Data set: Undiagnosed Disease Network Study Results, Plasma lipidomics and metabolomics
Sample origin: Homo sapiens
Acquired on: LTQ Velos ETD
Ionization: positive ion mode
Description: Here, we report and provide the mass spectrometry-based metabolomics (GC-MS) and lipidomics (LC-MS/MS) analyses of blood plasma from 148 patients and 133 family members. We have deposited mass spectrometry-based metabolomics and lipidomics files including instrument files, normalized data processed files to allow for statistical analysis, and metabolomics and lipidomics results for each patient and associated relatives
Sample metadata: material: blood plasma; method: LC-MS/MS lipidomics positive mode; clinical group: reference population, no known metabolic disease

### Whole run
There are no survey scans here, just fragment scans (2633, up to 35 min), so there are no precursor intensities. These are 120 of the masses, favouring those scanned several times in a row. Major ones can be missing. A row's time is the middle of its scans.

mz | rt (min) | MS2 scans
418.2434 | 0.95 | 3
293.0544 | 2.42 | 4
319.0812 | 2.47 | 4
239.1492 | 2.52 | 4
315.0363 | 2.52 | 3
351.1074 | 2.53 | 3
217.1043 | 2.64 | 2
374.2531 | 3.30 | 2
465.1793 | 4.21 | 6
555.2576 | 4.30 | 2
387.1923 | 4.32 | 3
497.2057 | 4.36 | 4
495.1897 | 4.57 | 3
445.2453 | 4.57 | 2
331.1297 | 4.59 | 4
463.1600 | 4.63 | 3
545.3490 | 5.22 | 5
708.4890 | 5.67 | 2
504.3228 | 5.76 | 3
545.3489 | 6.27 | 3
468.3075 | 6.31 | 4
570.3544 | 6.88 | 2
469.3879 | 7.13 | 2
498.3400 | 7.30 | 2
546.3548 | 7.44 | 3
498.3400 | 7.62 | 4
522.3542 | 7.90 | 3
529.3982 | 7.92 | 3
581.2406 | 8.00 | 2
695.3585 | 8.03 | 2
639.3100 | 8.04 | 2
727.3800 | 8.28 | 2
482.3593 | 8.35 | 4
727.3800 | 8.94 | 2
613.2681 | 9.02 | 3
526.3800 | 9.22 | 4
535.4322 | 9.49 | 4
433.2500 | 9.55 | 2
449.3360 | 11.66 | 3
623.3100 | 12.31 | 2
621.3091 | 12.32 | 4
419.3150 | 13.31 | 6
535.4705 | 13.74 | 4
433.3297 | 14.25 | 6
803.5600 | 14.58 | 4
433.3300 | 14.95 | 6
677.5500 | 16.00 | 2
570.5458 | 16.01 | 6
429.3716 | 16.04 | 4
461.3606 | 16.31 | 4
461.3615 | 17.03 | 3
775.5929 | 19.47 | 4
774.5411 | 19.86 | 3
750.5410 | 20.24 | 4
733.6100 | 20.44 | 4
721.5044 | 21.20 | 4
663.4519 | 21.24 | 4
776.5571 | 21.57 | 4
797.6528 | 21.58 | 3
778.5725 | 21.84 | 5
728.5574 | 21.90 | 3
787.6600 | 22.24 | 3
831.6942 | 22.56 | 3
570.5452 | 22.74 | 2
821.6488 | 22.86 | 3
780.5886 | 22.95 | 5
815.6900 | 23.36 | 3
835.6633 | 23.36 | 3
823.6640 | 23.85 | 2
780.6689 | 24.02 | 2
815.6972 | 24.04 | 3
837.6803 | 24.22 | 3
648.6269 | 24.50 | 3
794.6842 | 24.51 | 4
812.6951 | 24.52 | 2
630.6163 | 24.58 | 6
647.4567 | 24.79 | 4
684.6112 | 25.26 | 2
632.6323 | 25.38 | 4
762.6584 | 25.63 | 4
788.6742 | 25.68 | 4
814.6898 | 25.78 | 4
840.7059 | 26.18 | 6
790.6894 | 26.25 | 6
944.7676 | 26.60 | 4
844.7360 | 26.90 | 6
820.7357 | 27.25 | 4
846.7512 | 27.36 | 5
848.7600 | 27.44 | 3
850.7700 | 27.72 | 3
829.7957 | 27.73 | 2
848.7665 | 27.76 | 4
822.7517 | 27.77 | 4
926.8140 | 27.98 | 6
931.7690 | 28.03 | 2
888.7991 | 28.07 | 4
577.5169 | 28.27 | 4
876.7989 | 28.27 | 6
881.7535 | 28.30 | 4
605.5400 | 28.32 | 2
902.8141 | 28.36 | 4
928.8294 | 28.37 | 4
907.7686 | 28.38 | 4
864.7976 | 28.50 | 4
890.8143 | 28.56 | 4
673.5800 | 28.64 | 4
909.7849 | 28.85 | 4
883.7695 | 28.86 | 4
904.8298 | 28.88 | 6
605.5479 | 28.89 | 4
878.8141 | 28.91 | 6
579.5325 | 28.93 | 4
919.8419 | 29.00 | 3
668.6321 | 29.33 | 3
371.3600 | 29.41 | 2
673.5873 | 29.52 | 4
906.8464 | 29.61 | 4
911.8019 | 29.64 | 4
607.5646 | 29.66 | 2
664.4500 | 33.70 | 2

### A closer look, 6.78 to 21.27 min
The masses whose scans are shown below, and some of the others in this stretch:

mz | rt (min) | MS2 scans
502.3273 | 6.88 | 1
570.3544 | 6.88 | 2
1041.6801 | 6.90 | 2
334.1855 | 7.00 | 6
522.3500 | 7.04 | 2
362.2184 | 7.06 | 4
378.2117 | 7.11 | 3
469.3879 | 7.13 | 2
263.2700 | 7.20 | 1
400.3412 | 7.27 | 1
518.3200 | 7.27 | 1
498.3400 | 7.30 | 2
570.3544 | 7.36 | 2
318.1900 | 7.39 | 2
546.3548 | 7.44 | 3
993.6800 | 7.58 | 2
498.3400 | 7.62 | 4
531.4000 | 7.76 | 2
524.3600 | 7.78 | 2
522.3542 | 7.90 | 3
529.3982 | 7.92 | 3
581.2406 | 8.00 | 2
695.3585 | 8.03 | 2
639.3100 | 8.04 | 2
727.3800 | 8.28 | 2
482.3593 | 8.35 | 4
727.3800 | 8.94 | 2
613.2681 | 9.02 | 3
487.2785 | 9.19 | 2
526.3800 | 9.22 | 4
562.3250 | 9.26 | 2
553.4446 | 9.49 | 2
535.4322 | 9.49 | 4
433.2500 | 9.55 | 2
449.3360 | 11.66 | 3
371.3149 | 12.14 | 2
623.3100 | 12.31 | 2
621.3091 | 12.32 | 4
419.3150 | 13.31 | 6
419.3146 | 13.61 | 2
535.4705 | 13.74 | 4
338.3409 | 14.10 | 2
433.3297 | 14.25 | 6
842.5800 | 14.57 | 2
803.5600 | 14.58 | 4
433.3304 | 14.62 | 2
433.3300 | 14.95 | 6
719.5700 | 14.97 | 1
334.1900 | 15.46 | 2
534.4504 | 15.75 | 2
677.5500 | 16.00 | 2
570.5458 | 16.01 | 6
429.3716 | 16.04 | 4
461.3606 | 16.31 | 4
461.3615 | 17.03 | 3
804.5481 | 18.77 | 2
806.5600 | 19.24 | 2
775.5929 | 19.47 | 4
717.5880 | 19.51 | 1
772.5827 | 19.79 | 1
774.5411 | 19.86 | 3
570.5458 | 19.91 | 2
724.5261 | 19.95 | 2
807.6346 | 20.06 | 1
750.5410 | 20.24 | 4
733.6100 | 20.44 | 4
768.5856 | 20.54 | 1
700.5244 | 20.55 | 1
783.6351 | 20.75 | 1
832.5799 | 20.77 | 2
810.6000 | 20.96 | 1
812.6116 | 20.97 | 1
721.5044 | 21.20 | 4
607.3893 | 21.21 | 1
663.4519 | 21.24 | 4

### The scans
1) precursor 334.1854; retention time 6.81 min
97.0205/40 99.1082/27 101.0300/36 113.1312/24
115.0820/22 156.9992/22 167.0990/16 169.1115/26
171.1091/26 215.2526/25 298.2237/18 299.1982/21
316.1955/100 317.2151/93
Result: Best ion formula, uncertain: C15H28NO7+. A better scan would help confirm this. Much of the strong signal is not assigned to this ion.

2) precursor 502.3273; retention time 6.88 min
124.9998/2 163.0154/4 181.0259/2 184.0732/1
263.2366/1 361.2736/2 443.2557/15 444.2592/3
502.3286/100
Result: Best ion formula, uncertain: C26H49NO6P+.
Fragment ions: m/z 502.3286 precursor | m/z 443.2557 C23H40O6P+ (C3H9N lost) | m/z 361.2736 C23H37O3+ | m/z 184.0732 C5H15NO4P+ | m/z 181.0259 C5H10O5P+ | m/z 163.0154 C5H8O4P+ | m/z 124.9998 C2H6O4P+

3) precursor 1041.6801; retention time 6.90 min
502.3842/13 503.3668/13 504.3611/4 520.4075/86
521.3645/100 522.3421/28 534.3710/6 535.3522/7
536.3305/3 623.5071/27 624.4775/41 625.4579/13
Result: Best ion formula, uncertain: C52H101N2O14P2+. The selected precursor is its M+2 isotope peak.

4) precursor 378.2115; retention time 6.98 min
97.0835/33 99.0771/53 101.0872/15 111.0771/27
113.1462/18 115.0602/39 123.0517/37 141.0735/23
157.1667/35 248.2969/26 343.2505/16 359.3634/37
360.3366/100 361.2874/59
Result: Best ion formula, uncertain: C17H32NO8+. A better scan would help confirm this. Much of the strong signal is not assigned to this ion.

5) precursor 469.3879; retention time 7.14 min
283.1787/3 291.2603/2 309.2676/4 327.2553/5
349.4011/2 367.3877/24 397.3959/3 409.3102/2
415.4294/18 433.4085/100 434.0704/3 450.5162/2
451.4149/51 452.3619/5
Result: Best ion formula, uncertain: C28H53O5+. A better scan would help confirm this. Much of the strong signal is not assigned to this ion.

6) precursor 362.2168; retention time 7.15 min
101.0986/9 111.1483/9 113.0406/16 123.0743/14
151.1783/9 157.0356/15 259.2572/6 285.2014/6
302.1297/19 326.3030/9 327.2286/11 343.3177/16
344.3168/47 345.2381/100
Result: Composition C17H32NO7+; not identified further. A better scan would help confirm this. Much of the strong signal is not assigned to this ion.

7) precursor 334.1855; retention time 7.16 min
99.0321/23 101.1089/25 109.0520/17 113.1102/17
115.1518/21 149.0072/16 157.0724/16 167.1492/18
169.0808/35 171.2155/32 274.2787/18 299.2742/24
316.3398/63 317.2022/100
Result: Composition C15H28NO7+; not identified further. A better scan would help confirm this. Much of the strong signal is not assigned to this ion.

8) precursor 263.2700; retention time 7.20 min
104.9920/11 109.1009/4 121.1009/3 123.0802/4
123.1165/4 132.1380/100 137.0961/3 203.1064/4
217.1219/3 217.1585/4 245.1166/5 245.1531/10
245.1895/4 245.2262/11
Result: Best ion formula, uncertain: C14H35N2O2+.
Fragment ions: m/z 132.1380 C7H18NO+ (C7H17NO lost)

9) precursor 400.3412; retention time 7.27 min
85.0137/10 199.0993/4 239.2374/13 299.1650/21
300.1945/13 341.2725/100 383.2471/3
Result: Composition C23H46NO4+; not identified further. A better scan would help confirm this. Much of the strong signal is not assigned to this ion.

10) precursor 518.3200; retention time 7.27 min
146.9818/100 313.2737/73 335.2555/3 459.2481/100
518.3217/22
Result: Tentatively the lipid LPC 16:0 (C24H50NO7P, [M+Na]+).
Fragment ions: m/z 518.3217 precursor | m/z 459.2481 C21H41NaO7P+ (C3H9N lost) | m/z 313.2737 C19H37O3+ | m/z 146.9818 C2H5NaO4P+

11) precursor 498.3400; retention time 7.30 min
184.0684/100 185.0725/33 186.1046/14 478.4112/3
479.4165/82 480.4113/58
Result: Best ion formula, uncertain: C27H48NO7+. A better scan would help confirm this. Much of the strong signal is not assigned to this ion.

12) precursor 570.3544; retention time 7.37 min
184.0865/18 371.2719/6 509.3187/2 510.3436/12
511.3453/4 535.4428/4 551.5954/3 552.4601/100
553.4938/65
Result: Composition C30H53NO7P+; not identified further. A better scan would help confirm this. Much of the strong signal is not assigned to this ion.

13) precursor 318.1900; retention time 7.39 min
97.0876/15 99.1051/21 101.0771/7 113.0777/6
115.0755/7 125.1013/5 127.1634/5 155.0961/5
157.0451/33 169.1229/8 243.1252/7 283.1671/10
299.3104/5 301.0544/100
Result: Composition C15H28NO6+; not identified further. A better scan would help confirm this. Much of the strong signal is not assigned to this ion.

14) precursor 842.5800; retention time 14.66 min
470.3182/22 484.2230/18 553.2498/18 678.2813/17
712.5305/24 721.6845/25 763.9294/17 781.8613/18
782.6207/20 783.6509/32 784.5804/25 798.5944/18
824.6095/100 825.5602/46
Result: Best ion formula, uncertain: C50H76N5O6+. Another ion of the same compound would help confirm this.

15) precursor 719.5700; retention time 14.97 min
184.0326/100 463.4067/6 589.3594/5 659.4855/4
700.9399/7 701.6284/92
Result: Best ion formula, uncertain: C39H80N2O7P+. A better scan would help confirm this.

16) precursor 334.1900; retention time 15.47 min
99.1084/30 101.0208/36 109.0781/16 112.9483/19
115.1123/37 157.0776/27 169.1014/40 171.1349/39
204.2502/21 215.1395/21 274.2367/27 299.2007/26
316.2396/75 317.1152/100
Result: Small ions: 169.1014 C13H13+.

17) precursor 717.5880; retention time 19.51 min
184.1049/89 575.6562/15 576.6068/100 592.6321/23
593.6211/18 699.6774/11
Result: Composition C40H82N2O6P+; not identified further. A better scan would help confirm this.

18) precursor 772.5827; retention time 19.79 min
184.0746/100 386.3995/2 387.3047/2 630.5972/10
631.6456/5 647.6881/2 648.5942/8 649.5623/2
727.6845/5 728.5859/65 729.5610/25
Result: Best ion formula, uncertain: C43H83NO8P+.

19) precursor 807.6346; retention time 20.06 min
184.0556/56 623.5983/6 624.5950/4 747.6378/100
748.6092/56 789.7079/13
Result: Best ion formula, uncertain: C47H88N2O6P+. A better scan would help confirm this.

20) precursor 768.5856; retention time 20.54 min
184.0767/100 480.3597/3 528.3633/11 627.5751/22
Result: Best ion formula, uncertain: C44H83NO7P+.

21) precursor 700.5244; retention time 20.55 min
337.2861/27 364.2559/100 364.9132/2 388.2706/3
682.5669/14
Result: Best ion formula, uncertain: C39H75NO7P+. A better scan would help confirm this.

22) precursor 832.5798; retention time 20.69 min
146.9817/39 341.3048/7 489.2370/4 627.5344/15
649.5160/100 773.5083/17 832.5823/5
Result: Tentatively the lipid PC 38:4 (C46H84NO8P, [M+Na]+).
Fragment ions: m/z 832.5823 precursor | m/z 773.5083 C43H75NaO8P+ (C3H9N lost) | m/z 627.5344 C41H71O4+ | m/z 489.2370 C25H39NaO6P+ | m/z 341.3048 C21H41O3+ | m/z 146.9817 C2H5NaO4P+

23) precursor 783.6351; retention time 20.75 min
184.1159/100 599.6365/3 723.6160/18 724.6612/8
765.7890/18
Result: Best ion formula, uncertain: C45H88N2O6P+. Much of the strong signal is not assigned to this ion.

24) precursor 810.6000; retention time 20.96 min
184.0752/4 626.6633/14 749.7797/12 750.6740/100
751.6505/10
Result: Composition C46H85NO8P+; not identified further. Much of the strong signal is not assigned to this ion.

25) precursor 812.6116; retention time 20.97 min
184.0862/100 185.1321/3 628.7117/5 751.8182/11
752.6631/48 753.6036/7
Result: Composition C46H87NO8P+; not identified further. A better scan would help confirm this.

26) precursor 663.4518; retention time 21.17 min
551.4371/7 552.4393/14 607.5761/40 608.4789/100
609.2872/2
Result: Composition C42H64O4P+; not identified further. A better scan would help confirm this.

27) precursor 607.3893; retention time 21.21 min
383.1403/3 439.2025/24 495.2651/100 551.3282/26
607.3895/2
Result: Likely formula C38H55O4P ([M+H]+, ion C38H56O4P+).
Fragment ions: m/z 607.3895 precursor | m/z 551.3282 C34H48O4P+ (C4H8 lost) | m/z 495.2651 C30H40O4P+ (C8H16 lost) | m/z 439.2025 C26H32O4P+ (C12H24 lost)
Chance of each structure for C38H55O4P [M+H]+: CC(C)(C)c1ccc(OP(=O)(Oc2ccc(C(C)(C)C)cc2C(C)(C)C)Oc2ccc(C(C)(C)C)cc2C(C)(C)C)cc1 (in silico): 16% | (2-tert-butylphenyl) bis(2,4-ditert-butylphenyl) phosphate, CC(C)(C)c1ccc(OP(=O)(Oc2ccccc2C(C)(C)C)Oc2ccc(C(C)(C)C)cc2C(C)(C)C)c(C(C)(C)C)c1: 4% | none of these: 80%

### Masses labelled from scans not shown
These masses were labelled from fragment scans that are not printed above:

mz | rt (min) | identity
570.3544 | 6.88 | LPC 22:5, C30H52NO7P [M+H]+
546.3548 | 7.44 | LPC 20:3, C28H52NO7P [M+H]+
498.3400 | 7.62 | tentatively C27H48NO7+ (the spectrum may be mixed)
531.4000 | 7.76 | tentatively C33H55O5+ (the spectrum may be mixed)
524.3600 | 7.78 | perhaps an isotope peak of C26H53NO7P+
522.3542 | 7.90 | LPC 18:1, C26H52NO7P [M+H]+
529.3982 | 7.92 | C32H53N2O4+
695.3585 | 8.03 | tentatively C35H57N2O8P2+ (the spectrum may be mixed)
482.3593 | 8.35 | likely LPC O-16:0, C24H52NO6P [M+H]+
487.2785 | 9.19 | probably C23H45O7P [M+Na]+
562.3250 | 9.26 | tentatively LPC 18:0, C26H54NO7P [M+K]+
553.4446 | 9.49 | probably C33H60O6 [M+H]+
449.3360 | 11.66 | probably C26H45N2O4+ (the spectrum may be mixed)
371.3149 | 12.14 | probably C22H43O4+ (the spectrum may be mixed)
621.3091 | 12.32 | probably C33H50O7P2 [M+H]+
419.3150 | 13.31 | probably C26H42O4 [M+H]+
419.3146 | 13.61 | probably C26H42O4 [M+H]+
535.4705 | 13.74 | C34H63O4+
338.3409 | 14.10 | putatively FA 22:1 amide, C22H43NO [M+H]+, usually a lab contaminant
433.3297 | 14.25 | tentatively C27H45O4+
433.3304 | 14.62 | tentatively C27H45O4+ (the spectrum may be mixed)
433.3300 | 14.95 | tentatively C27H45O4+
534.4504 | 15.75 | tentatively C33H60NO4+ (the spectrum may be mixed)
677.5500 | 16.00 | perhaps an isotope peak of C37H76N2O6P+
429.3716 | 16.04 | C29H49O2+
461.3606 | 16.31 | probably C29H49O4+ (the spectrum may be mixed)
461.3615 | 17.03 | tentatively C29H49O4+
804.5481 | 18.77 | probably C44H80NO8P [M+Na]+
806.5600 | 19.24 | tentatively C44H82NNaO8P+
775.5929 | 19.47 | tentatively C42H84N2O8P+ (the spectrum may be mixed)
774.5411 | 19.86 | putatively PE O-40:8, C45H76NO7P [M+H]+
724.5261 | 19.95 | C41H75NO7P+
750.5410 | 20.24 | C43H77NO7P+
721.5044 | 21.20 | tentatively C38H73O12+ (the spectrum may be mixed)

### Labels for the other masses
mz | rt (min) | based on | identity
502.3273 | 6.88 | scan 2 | tentatively C26H49NO6P+
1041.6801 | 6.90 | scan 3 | perhaps an isotope peak of C52H101N2O14P2+
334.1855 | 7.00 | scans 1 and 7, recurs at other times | tentatively C15H28NO7+ (the spectrum may be mixed) (perhaps background, or a peak's tail)
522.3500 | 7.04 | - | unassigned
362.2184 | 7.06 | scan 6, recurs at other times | probably C17H32NO7+ (the spectrum may be mixed) (perhaps background, or a peak's tail)
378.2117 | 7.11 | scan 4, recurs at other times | tentatively C17H32NO8+ (the spectrum may be mixed) (perhaps background, or a peak's tail)
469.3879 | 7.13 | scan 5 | tentatively C28H53O5+ (the spectrum may be mixed)
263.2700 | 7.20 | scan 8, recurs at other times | tentatively C14H35N2O2+ (perhaps background, or a peak's tail)
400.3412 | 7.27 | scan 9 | probably C23H46NO4+ (the spectrum may be mixed)
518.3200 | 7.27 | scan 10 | tentatively LPC 16:0, C24H50NO7P [M+Na]+
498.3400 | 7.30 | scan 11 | tentatively C27H48NO7+ (the spectrum may be mixed)
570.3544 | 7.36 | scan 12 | probably C30H53NO7P+ (the spectrum may be mixed)
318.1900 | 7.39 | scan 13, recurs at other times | probably C15H28NO6+ (the spectrum may be mixed) (perhaps background, or a peak's tail)
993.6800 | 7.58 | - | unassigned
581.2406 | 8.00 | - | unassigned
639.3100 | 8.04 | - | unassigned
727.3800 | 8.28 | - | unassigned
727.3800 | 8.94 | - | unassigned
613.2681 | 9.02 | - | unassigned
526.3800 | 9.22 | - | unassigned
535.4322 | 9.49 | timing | probably [M+H-H2O]+ of the molecule that gives 553.4446 (C33H60O6)
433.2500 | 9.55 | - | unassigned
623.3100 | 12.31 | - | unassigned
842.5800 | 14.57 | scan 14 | tentatively C50H76N5O6+
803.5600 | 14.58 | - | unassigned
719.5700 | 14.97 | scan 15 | tentatively C39H80N2O7P+
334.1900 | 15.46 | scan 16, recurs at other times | unassigned (perhaps background, or a peak's tail)
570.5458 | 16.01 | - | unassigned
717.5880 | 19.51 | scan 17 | probably C40H82N2O6P+
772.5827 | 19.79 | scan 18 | tentatively C43H83NO8P+
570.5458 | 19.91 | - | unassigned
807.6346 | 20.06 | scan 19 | tentatively C47H88N2O6P+
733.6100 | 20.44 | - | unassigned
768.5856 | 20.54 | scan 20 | tentatively C44H83NO7P+
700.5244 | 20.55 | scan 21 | tentatively C39H75NO7P+
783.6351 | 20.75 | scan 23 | tentatively C45H88N2O6P+ (the spectrum may be mixed)
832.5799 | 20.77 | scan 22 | tentatively PC 38:4, C46H84NO8P [M+Na]+
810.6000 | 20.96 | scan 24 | probably C46H85NO8P+ (the spectrum may be mixed)
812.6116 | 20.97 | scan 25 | probably C46H87NO8P+
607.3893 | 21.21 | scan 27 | probably C38H55O4P [M+H]+
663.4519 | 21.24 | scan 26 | probably C42H64O4P+

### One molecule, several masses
- At 9.49 min, 2 masses probably come from one molecule, C33H60O6: 553.4446 [M+H]+ and 535.4322 [M+H-H2O]+.